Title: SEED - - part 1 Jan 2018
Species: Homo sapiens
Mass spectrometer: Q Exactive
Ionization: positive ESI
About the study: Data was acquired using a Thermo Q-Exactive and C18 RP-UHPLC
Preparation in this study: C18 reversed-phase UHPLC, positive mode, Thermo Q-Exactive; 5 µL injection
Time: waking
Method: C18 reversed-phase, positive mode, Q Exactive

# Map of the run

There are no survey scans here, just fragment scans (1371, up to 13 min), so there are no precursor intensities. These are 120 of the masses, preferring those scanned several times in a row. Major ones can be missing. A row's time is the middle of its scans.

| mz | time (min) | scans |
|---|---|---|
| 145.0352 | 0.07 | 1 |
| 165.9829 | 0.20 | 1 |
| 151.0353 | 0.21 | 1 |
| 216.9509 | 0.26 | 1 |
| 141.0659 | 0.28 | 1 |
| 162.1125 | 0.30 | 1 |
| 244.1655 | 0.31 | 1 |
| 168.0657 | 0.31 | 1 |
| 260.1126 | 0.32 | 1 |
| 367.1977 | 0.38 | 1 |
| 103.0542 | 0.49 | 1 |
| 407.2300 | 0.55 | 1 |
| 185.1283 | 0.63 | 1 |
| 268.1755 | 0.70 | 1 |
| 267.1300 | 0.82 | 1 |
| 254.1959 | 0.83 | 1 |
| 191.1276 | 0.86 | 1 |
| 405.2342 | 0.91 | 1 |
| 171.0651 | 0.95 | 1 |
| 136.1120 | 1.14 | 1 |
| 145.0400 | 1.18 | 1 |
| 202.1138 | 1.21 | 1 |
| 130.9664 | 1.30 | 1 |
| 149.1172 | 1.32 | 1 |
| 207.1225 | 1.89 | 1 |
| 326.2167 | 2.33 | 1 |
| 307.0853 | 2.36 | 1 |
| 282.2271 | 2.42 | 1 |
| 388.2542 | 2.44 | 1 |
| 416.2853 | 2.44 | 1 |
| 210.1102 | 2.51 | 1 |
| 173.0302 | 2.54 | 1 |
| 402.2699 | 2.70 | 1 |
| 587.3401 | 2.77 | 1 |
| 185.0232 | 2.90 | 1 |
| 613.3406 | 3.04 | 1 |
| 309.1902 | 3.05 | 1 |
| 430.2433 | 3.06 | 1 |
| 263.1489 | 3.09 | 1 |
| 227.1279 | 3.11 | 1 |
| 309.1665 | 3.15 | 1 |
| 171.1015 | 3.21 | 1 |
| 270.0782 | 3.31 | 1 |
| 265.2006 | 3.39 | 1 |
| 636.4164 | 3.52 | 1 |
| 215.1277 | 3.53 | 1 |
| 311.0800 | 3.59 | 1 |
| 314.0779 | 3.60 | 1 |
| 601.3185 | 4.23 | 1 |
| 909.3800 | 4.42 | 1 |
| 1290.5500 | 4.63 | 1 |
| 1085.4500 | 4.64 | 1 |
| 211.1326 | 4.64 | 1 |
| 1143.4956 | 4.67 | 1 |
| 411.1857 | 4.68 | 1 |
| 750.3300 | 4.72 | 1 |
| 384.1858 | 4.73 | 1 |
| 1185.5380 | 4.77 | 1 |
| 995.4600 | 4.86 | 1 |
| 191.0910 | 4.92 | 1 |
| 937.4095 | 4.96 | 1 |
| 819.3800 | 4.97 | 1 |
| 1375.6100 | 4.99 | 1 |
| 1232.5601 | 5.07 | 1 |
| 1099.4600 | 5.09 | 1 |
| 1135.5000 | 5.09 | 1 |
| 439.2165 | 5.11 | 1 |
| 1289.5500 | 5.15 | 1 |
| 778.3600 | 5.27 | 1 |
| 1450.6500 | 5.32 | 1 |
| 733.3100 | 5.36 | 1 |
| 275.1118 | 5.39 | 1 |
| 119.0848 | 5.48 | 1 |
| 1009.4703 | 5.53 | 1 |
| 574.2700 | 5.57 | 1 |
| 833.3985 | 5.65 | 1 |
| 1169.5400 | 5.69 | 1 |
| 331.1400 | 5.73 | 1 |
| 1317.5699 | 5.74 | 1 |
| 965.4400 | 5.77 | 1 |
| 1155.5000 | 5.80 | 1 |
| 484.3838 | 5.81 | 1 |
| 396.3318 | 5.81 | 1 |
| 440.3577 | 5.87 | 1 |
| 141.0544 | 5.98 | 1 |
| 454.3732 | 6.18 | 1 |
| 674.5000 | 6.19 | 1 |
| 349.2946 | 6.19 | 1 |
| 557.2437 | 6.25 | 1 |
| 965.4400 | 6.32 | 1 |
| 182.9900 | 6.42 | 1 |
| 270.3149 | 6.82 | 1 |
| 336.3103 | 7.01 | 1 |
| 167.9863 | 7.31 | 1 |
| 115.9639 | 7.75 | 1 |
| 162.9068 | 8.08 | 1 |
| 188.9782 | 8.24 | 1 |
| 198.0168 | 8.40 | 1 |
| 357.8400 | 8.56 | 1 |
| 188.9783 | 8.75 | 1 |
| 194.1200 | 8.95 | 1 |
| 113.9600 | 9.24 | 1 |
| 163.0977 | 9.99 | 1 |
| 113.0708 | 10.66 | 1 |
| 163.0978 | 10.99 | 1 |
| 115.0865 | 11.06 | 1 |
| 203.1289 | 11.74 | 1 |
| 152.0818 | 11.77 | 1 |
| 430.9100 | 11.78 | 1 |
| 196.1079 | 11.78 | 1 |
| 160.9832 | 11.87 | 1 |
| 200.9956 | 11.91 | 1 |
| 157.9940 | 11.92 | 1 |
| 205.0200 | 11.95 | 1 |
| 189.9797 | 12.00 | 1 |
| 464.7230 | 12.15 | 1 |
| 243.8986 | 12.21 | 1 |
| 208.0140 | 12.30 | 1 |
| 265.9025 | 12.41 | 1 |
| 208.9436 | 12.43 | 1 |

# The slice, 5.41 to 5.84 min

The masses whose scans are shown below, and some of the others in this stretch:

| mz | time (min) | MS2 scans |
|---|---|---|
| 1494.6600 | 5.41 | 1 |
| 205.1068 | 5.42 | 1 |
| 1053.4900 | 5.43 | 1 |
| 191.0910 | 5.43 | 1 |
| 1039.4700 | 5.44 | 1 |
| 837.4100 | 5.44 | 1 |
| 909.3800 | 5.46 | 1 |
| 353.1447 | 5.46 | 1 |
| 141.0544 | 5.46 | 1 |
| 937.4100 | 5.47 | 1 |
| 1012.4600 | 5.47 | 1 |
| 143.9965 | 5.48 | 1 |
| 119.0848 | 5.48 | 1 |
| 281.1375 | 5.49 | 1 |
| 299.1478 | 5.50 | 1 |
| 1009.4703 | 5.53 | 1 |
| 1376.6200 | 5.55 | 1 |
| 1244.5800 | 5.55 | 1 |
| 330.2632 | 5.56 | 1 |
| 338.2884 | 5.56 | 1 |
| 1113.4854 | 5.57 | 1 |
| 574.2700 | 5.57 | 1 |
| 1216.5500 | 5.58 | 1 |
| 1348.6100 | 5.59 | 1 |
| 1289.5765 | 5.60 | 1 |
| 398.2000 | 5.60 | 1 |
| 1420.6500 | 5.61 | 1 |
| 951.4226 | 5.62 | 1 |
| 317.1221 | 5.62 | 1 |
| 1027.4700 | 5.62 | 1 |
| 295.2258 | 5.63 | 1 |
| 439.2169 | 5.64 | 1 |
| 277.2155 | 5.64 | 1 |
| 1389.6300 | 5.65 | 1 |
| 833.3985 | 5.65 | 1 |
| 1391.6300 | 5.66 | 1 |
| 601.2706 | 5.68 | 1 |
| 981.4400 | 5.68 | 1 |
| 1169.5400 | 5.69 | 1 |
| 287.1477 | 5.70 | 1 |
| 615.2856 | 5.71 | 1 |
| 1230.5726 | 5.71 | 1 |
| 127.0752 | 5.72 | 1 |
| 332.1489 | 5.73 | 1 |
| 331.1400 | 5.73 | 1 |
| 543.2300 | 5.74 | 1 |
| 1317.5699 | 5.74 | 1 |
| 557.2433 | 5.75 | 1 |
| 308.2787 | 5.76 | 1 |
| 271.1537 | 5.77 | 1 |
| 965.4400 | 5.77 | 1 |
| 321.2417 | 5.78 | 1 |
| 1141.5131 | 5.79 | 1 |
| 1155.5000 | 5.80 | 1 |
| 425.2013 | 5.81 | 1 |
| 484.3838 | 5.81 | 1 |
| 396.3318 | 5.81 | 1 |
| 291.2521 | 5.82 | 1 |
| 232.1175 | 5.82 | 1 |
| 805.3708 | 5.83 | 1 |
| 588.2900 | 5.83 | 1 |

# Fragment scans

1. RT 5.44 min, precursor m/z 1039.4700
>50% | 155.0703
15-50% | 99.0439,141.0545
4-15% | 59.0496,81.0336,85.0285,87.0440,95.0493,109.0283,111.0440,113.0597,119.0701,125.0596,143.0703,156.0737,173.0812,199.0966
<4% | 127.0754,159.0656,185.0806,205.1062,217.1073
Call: Fragments with one fitting formula: 155.0703 C8H11O3+, 143.0703 C7H11O3+, 141.0545 C7H9O3+, 125.0596 C7H9O2+, 119.0701 C5H11O3+, 113.0597 C6H9O2+, 111.0440 C6H7O2+, 109.0283 C6H5O2+, 99.0439 C5H7O2+, 95.0493 C6H7O+, 87.0440 C4H7O2+, 85.0285 C4H5O2+, 81.0336 C5H5O+, 59.0496 C3H7O+.

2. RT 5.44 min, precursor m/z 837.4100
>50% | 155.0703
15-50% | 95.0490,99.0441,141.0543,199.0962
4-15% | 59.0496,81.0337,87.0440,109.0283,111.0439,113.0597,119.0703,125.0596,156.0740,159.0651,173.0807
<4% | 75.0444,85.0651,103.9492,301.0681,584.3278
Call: Fragments with one fitting formula: 173.0807 C8H13O4+, 155.0703 C8H11O3+, 141.0543 C7H9O3+, 125.0596 C7H9O2+, 119.0703 C5H11O3+, 111.0439 C6H7O2+, 109.0283 C6H5O2+, 99.0441 C5H7O2+, 95.0490 C6H7O+, 87.0440 C4H7O2+, 81.0337 C5H5O+, 59.0496 C3H7O+.

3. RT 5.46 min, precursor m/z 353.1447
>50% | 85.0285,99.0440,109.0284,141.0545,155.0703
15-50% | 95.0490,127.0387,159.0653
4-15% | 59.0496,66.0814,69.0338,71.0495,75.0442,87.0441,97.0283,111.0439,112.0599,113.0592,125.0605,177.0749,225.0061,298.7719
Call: Ion formula C14H25O10+; adduct and structure open. Estimated probability 0.94.
Peak assignments:
m/z 59.0496 C3H7O+
m/z 69.0338 C4H5O+
m/z 71.0495 C4H7O+
m/z 75.0442 C3H7O2+
m/z 85.0285 C4H5O2+
m/z 87.0441 C4H7O2+
m/z 95.0490 C6H7O+
m/z 97.0283 C5H5O2+
m/z 99.0440 C5H7O2+
m/z 109.0284 C6H5O2+
m/z 111.0439 C6H7O2+
m/z 113.0592 C6H9O2+
m/z 125.0605 C7H9O2+
m/z 127.0387 C6H7O3+
m/z 141.0545 C7H9O3+
m/z 155.0703 C8H11O3+
m/z 159.0653 C7H11O4+
m/z 177.0749 C7H13O5+

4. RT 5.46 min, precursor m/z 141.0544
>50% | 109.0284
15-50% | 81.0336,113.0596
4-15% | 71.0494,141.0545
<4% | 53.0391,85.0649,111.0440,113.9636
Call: Ion formula C7H9O3+; adduct and structure open. Estimated probability 1.00.
Peak assignments:
m/z 71.0494 C4H7O+
m/z 81.0336 C5H5O+
m/z 109.0284 C6H5O2+
m/z 113.0596 C6H9O2+
m/z 141.0545 C7H9O3+ precursor

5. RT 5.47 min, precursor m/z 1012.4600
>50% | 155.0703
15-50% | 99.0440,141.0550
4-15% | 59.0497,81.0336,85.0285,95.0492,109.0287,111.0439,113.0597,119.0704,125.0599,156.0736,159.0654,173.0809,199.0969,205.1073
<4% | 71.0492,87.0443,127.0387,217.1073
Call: Fragments with one fitting formula: 173.0809 C8H13O4+, 155.0703 C8H11O3+, 141.0550 C7H9O3+, 125.0599 C7H9O2+, 113.0597 C6H9O2+, 111.0439 C6H7O2+, 109.0287 C6H5O2+, 99.0440 C5H7O2+, 95.0492 C6H7O+, 85.0285 C4H5O2+, 81.0336 C5H5O+, 59.0497 C3H7O+.

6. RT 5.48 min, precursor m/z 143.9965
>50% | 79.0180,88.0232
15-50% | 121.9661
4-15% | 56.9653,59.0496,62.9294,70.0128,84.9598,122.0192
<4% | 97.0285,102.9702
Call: Fragments with one fitting formula: 79.0180 C5H3O+.

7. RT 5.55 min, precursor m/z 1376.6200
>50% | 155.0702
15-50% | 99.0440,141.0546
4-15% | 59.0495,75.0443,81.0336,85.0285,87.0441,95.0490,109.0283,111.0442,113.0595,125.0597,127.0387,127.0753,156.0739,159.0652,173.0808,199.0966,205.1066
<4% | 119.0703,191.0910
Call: Fragments with one fitting formula: 173.0808 C8H13O4+, 159.0652 C7H11O4+, 155.0702 C8H11O3+, 141.0546 C7H9O3+, 127.0753 C7H11O2+, 125.0597 C7H9O2+, 113.0595 C6H9O2+, 111.0442 C6H7O2+, 109.0283 C6H5O2+, 99.0440 C5H7O2+, 95.0490 C6H7O+, 85.0285 C4H5O2+, 81.0336 C5H5O+, 59.0495 C3H7O+.

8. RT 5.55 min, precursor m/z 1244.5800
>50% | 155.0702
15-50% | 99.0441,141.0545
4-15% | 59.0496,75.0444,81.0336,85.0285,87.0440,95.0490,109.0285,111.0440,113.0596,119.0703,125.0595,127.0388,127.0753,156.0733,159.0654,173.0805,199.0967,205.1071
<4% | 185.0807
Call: Fragments with one fitting formula: 155.0702 C8H11O3+, 141.0545 C7H9O3+, 127.0753 C7H11O2+, 127.0388 C6H7O3+, 125.0595 C7H9O2+, 119.0703 C5H11O3+, 113.0596 C6H9O2+, 111.0440 C6H7O2+, 109.0285 C6H5O2+, 99.0441 C5H7O2+, 95.0490 C6H7O+, 87.0440 C4H7O2+, 81.0336 C5H5O+, 59.0496 C3H7O+.

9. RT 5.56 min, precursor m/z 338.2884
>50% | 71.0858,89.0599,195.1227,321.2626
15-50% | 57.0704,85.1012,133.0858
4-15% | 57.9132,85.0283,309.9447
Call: Likely formula C17H36O5 ([M+NH4]+, ion C17H40NO5+). Estimated probability 0.97.
Ranked candidates for C17H36O5 [M+NH4]+:
2-[2-[2-(2-nonoxyethoxy)ethoxy]ethoxy]ethanol, CCCCCCCCCOCCOCCOCCOCCO, p=0.29
2-[2-[2-[2-(7-methyloctoxy)ethoxy]ethoxy]ethoxy]ethanol, CC(C)CCCCCCOCCOCCOCCOCCO, p=0.18
2-[2-[2-[2-(6-methyloctoxy)ethoxy]ethoxy]ethoxy]ethanol, CCC(C)CCCCCOCCOCCOCCOCCO, p=0.09
other, p=0.44
Peak assignments:
m/z 57.0704 C4H9+
m/z 71.0858 C5H11+
m/z 85.0283 C4H5O2+
m/z 85.1012 C6H13+
m/z 195.1227 C8H19O5+
m/z 321.2626 C17H37O5+

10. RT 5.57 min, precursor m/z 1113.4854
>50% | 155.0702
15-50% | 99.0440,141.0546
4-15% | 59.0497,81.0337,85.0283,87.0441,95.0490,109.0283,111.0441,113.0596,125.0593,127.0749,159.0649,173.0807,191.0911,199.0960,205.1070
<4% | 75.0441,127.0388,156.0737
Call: Fragments with one fitting formula: 155.0702 C8H11O3+, 141.0546 C7H9O3+, 127.0749 C7H11O2+, 125.0593 C7H9O2+, 111.0441 C6H7O2+, 109.0283 C6H5O2+, 99.0440 C5H7O2+, 95.0490 C6H7O+, 85.0283 C4H5O2+, 81.0337 C5H5O+.

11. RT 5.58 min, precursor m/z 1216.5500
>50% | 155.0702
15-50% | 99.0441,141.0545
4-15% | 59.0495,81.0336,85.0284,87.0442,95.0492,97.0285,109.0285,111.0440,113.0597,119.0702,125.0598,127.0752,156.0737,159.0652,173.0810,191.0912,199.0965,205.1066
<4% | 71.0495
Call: Fragments with one fitting formula: 173.0810 C8H13O4+, 159.0652 C7H11O4+, 155.0702 C8H11O3+, 141.0545 C7H9O3+, 127.0752 C7H11O2+, 125.0598 C7H9O2+, 119.0702 C5H11O3+, 113.0597 C6H9O2+, 111.0440 C6H7O2+, 109.0285 C6H5O2+, 99.0441 C5H7O2+, 95.0492 C6H7O+, 87.0442 C4H7O2+, 85.0284 C4H5O2+, 81.0336 C5H5O+, 59.0495 C3H7O+.

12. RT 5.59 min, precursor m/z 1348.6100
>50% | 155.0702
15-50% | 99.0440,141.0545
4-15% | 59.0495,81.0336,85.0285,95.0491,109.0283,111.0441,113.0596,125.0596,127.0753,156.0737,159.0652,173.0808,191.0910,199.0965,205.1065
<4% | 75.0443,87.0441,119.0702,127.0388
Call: Fragments with one fitting formula: 173.0808 C8H13O4+, 159.0652 C7H11O4+, 155.0702 C8H11O3+, 141.0545 C7H9O3+, 127.0753 C7H11O2+, 125.0596 C7H9O2+, 113.0596 C6H9O2+, 111.0441 C6H7O2+, 109.0283 C6H5O2+, 99.0440 C5H7O2+, 95.0491 C6H7O+, 85.0285 C4H5O2+, 81.0336 C5H5O+.

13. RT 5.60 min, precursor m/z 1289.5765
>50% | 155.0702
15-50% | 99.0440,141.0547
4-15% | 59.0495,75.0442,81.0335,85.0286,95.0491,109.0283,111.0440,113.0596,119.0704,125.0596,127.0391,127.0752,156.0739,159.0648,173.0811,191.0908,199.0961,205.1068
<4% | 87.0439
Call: Fragments with one fitting formula: 173.0811 C8H13O4+, 155.0702 C8H11O3+, 141.0547 C7H9O3+, 127.0752 C7H11O2+, 127.0391 C6H7O3+, 125.0596 C7H9O2+, 113.0596 C6H9O2+, 111.0440 C6H7O2+, 109.0283 C6H5O2+, 99.0440 C5H7O2+, 95.0491 C6H7O+, 85.0286 C4H5O2+, 81.0335 C5H5O+, 59.0495 C3H7O+.

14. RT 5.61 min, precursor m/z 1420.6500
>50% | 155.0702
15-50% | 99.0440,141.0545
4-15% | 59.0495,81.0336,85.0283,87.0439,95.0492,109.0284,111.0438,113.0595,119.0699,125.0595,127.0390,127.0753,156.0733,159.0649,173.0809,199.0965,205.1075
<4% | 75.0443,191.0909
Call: Fragments with one fitting formula: 173.0809 C8H13O4+, 155.0702 C8H11O3+, 141.0545 C7H9O3+, 127.0753 C7H11O2+, 125.0595 C7H9O2+, 119.0699 C5H11O3+, 113.0595 C6H9O2+, 111.0438 C6H7O2+, 109.0284 C6H5O2+, 99.0440 C5H7O2+, 95.0492 C6H7O+, 85.0283 C4H5O2+, 81.0336 C5H5O+, 59.0495 C3H7O+.

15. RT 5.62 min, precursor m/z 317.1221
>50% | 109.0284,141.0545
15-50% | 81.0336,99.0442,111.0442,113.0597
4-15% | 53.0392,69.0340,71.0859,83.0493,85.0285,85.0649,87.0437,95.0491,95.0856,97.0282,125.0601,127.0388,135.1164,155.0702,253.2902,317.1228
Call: Ion formula probably C14H21O8+. Estimated probability 0.81.
Peak assignments:
m/z 53.0392 C4H5+
m/z 69.0340 C4H5O+
m/z 71.0859 C5H11+
m/z 81.0336 C5H5O+
m/z 83.0493 C5H7O+
m/z 85.0285 C4H5O2+
m/z 85.0649 C5H9O+
m/z 87.0437 C4H7O2+
m/z 95.0491 C6H7O+
m/z 95.0856 C7H11+
m/z 97.0282 C5H5O2+
m/z 99.0442 C5H7O2+
m/z 109.0284 C6H5O2+
m/z 111.0442 C6H7O2+
m/z 113.0597 C6H9O2+
m/z 125.0601 C7H9O2+
m/z 127.0388 C6H7O3+
m/z 135.1164 C10H15+
m/z 141.0545 C7H9O3+
m/z 155.0702 C8H11O3+
m/z 317.1228 C14H21O8+ precursor

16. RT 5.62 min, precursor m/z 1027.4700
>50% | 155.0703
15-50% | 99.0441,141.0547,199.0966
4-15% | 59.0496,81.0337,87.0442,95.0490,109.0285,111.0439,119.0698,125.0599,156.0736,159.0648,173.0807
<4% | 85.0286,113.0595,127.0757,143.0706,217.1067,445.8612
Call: Fragments with one fitting formula: 173.0807 C8H13O4+, 155.0703 C8H11O3+, 141.0547 C7H9O3+, 125.0599 C7H9O2+, 119.0698 C5H11O3+, 111.0439 C6H7O2+, 109.0285 C6H5O2+, 99.0441 C5H7O2+, 95.0490 C6H7O+, 81.0337 C5H5O+, 59.0496 C3H7O+.

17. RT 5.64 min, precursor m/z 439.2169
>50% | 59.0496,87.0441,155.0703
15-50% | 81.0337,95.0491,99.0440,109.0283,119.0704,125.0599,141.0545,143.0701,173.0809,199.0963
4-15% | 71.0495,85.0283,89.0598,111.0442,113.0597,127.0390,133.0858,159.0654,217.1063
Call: Ion formula probably C19H35O11+. Estimated probability 0.81.
Peak assignments:
m/z 59.0496 C3H7O+
m/z 71.0495 C4H7O+
m/z 81.0337 C5H5O+
m/z 85.0283 C4H5O2+
m/z 87.0441 C4H7O2+
m/z 89.0598 C4H9O2+
m/z 95.0491 C6H7O+
m/z 99.0440 C5H7O2+
m/z 109.0283 C6H5O2+
m/z 111.0442 C6H7O2+
m/z 113.0597 C6H9O2+
m/z 119.0704 C5H11O3+
m/z 125.0599 C7H9O2+
m/z 127.0390 C6H7O3+
m/z 133.0858 C6H13O3+
m/z 141.0545 C7H9O3+
m/z 143.0701 C7H11O3+
m/z 155.0703 C8H11O3+
m/z 159.0654 C7H11O4+
m/z 173.0809 C8H13O4+
m/z 199.0963 C10H15O4+
m/z 217.1063 C10H17O5+

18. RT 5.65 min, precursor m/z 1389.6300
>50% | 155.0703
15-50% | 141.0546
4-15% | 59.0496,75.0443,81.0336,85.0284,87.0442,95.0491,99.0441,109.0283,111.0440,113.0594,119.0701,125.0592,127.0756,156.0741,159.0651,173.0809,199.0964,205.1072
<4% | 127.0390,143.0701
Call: Fragments with one fitting formula: 173.0809 C8H13O4+, 159.0651 C7H11O4+, 155.0703 C8H11O3+, 141.0546 C7H9O3+, 127.0756 C7H11O2+, 125.0592 C7H9O2+, 113.0594 C6H9O2+, 111.0440 C6H7O2+, 109.0283 C6H5O2+, 99.0441 C5H7O2+, 95.0491 C6H7O+, 87.0442 C4H7O2+, 81.0336 C5H5O+, 59.0496 C3H7O+.

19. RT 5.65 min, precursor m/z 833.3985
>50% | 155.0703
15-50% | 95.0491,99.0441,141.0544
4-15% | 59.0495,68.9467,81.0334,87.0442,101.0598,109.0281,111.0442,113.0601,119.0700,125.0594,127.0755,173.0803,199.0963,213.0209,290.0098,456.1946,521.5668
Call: Fragments with one fitting formula: 155.0703 C8H11O3+, 141.0544 C7H9O3+, 127.0755 C7H11O2+, 125.0594 C7H9O2+, 119.0700 C5H11O3+, 113.0601 C6H9O2+, 111.0442 C6H7O2+, 109.0281 C6H5O2+, 101.0598 C5H9O2+, 99.0441 C5H7O2+, 95.0491 C6H7O+, 87.0442 C4H7O2+, 81.0334 C5H5O+, 59.0495 C3H7O+.

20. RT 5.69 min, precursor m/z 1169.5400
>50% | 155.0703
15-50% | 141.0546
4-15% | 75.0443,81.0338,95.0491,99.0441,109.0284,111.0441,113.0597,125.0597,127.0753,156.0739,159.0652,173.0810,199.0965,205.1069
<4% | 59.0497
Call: Ion formula probably C50H89O30+. This ion alone may not settle the call. Estimated probability 0.63.
Peak assignments:
m/z 75.0443 C3H7O2+
m/z 81.0338 C5H5O+
m/z 95.0491 C6H7O+
m/z 99.0441 C5H7O2+
m/z 109.0284 C6H5O2+
m/z 111.0441 C6H7O2+
m/z 113.0597 C6H9O2+
m/z 125.0597 C7H9O2+
m/z 127.0753 C7H11O2+
m/z 141.0546 C7H9O3+
m/z 155.0703 C8H11O3+
m/z 159.0652 C7H11O4+
m/z 173.0810 C8H13O4+
m/z 199.0965 C10H15O4+
m/z 205.1069 C9H17O5+

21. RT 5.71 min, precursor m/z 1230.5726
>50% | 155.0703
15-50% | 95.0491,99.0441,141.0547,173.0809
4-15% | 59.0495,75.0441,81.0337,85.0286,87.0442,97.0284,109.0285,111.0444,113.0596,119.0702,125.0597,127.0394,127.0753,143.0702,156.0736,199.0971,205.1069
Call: Fragments with one fitting formula: 173.0809 C8H13O4+, 155.0703 C8H11O3+, 143.0702 C7H11O3+, 141.0547 C7H9O3+, 127.0753 C7H11O2+, 125.0597 C7H9O2+, 113.0596 C6H9O2+, 111.0444 C6H7O2+, 109.0285 C6H5O2+, 99.0441 C5H7O2+, 95.0491 C6H7O+, 87.0442 C4H7O2+, 85.0286 C4H5O2+, 81.0337 C5H5O+, 59.0495 C3H7O+.

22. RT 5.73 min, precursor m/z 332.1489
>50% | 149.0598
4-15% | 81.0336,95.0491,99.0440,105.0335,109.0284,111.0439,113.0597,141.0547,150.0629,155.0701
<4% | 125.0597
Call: Tentatively Diethylene glycol dibenzoate, O=C(OCCOCCOC(=O)c1ccccc1)c1ccccc1 or a related isomer (C18H18O5, [M+NH4]+). Estimated probability 0.58.
Ranked candidates for C18H18O5 [M+NH4]+:
Diethylene glycol dibenzoate, O=C(OCCOCCOC(=O)c1ccccc1)c1ccccc1, p=0.31
other, p=0.69
Peak assignments:
m/z 81.0336 C5H5O+
m/z 95.0491 C6H7O+
m/z 99.0440 C5H7O2+
m/z 105.0335 C7H5O+
m/z 109.0284 C6H5O2+
m/z 111.0439 C6H7O2+
m/z 113.0597 C6H9O2+
m/z 141.0547 C7H9O3+
m/z 149.0598 C9H9O2+
m/z 155.0701 C8H11O3+

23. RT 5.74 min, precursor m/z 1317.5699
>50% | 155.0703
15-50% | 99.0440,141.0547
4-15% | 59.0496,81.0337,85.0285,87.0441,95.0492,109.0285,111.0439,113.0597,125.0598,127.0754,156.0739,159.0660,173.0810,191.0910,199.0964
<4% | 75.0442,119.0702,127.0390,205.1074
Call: Fragments with one fitting formula: 173.0810 C8H13O4+, 155.0703 C8H11O3+, 141.0547 C7H9O3+, 127.0754 C7H11O2+, 125.0598 C7H9O2+, 111.0439 C6H7O2+, 109.0285 C6H5O2+, 99.0440 C5H7O2+, 95.0492 C6H7O+, 85.0285 C4H5O2+, 81.0337 C5H5O+.

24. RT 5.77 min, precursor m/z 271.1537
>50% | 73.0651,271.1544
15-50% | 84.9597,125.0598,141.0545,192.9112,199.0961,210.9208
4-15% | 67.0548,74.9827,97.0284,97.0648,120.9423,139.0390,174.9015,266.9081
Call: Ion formula probably C14H23O5+. The call may need more than this one scan. Estimated probability 0.64.
Peak assignments:
m/z 67.0548 C5H7+
m/z 73.0651 C4H9O+
m/z 97.0284 C5H5O2+
m/z 97.0648 C6H9O+
m/z 125.0598 C7H9O2+
m/z 139.0390 C7H7O3+
m/z 141.0545 C7H9O3+
m/z 199.0961 C10H15O4+
m/z 271.1544 C14H23O5+ precursor

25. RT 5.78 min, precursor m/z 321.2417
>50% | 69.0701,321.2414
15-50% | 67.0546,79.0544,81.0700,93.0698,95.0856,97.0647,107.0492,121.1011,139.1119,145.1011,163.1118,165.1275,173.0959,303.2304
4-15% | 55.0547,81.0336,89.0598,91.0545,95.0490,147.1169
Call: Ion formula C20H33O3+; adduct and structure open. Estimated probability 0.99.
Peak assignments:
m/z 55.0547 C4H7+
m/z 67.0546 C5H7+
m/z 69.0701 C5H9+
m/z 79.0544 C6H7+
m/z 81.0336 C5H5O+
m/z 81.0700 C6H9+
m/z 91.0545 C7H7+
m/z 93.0698 C7H9+
m/z 95.0490 C6H7O+
m/z 95.0856 C7H11+
m/z 97.0647 C6H9O+
m/z 107.0492 C7H7O+
m/z 121.1011 C9H13+
m/z 139.1119 C9H15O+
m/z 145.1011 C11H13+
m/z 147.1169 C11H15+
m/z 163.1118 C11H15O+
m/z 165.1275 C11H17O+
m/z 173.0959 C12H13O+
m/z 321.2414 C20H33O3+ precursor

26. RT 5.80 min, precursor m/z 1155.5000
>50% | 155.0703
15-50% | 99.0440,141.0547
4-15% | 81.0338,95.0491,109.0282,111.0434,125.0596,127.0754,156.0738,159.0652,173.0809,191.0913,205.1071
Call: Fragments with one fitting formula: 173.0809 C8H13O4+, 155.0703 C8H11O3+, 141.0547 C7H9O3+, 127.0754 C7H11O2+, 125.0596 C7H9O2+, 109.0282 C6H5O2+, 99.0440 C5H7O2+, 95.0491 C6H7O+, 81.0338 C5H5O+.

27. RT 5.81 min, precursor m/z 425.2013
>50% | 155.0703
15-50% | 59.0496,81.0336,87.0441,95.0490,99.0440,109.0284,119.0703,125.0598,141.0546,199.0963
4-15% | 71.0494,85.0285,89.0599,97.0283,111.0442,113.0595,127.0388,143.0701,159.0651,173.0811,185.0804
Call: Ion formula probably C18H33O11+. Estimated probability 0.71.
Peak assignments:
m/z 59.0496 C3H7O+
m/z 71.0494 C4H7O+
m/z 81.0336 C5H5O+
m/z 85.0285 C4H5O2+
m/z 87.0441 C4H7O2+
m/z 89.0599 C4H9O2+
m/z 95.0490 C6H7O+
m/z 97.0283 C5H5O2+
m/z 99.0440 C5H7O2+
m/z 109.0284 C6H5O2+
m/z 111.0442 C6H7O2+
m/z 113.0595 C6H9O2+
m/z 119.0703 C5H11O3+
m/z 125.0598 C7H9O2+
m/z 127.0388 C6H7O3+
m/z 141.0546 C7H9O3+
m/z 143.0701 C7H11O3+
m/z 155.0703 C8H11O3+
m/z 159.0651 C7H11O4+
m/z 173.0811 C8H13O4+
m/z 185.0804 C9H13O4+
m/z 199.0963 C10H15O4+

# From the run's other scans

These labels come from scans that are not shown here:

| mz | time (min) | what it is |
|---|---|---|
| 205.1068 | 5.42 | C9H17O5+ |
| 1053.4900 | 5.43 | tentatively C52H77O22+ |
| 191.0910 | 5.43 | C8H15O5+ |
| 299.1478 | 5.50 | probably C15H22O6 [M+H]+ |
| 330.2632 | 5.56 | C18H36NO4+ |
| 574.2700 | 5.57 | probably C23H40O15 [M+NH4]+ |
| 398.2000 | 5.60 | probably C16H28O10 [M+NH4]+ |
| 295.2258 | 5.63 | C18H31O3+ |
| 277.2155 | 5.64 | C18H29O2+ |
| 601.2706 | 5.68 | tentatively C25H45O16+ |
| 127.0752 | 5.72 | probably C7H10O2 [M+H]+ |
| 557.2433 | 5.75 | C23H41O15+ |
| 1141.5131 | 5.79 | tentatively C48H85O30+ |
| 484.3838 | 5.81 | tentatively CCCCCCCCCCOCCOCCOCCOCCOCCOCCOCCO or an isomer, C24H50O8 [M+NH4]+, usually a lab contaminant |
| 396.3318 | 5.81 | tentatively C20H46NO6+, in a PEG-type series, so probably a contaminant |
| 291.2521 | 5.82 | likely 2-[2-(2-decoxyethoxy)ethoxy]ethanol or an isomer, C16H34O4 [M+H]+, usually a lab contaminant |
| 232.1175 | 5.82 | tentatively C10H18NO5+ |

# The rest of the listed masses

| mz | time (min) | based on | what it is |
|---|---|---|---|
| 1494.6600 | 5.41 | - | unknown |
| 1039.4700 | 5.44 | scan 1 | unknown |
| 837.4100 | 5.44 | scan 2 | unknown |
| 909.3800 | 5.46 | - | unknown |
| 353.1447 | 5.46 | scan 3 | C14H25O10+ |
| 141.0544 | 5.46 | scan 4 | C7H9O3+ |
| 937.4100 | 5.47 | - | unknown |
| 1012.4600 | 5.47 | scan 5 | unknown |
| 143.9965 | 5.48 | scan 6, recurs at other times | unknown (perhaps background, or a peak's tail) |
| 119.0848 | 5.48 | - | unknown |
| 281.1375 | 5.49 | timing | probably [M+H-H2O]+ of the molecule that gives 299.1478 (C15H22O6) |
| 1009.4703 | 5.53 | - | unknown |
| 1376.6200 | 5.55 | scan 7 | unknown |
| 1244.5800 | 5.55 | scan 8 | unknown |
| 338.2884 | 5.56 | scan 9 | probably C17H36O5 [M+NH4]+ |
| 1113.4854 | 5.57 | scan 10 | unknown |
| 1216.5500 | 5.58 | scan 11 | unknown |
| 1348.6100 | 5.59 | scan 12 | unknown |
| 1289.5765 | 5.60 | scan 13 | unknown |
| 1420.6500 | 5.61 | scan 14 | unknown |
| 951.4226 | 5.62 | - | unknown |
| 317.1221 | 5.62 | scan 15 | tentatively C14H21O8+ |
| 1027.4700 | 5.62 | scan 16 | unknown |
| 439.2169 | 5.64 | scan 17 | tentatively C19H35O11+ |
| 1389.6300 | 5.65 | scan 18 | unknown |
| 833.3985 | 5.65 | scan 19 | unknown |
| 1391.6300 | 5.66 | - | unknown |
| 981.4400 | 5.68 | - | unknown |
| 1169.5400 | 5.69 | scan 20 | tentatively C50H89O30+ |
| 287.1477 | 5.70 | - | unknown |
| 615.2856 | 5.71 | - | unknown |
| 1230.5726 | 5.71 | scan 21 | unknown |
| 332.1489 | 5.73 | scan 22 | tentatively Diethylene glycol dibenzoate or an isomer, C18H18O5 [M+NH4]+, usually a lab contaminant |
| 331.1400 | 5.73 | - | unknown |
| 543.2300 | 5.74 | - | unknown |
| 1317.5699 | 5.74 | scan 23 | unknown |
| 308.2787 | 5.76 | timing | probably [M+NH4]+ of the molecule that gives 291.2521 (likely 2-[2-(2-decoxyethoxy)ethoxy]ethanol or an isomer), usually a lab contaminant |
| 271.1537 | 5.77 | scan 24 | tentatively C14H23O5+ |
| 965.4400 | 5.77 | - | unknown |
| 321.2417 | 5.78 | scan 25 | C20H33O3+ |
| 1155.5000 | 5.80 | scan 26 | unknown |
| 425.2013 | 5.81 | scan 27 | tentatively C18H33O11+ |
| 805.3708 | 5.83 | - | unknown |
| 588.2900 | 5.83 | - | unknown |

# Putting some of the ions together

- At 5.50 min, 2 masses probably come from one molecule, C15H22O6: 299.1478 [M+H]+ and 281.1375 [M+H-H2O]+.
- At 5.82 min, 2 masses probably come from one molecule, likely 2-[2-(2-decoxyethoxy)ethoxy]ethanol or an isomer (C16H34O4), usually a lab contaminant: 291.2521 [M+H]+ and 308.2787 [M+NH4]+.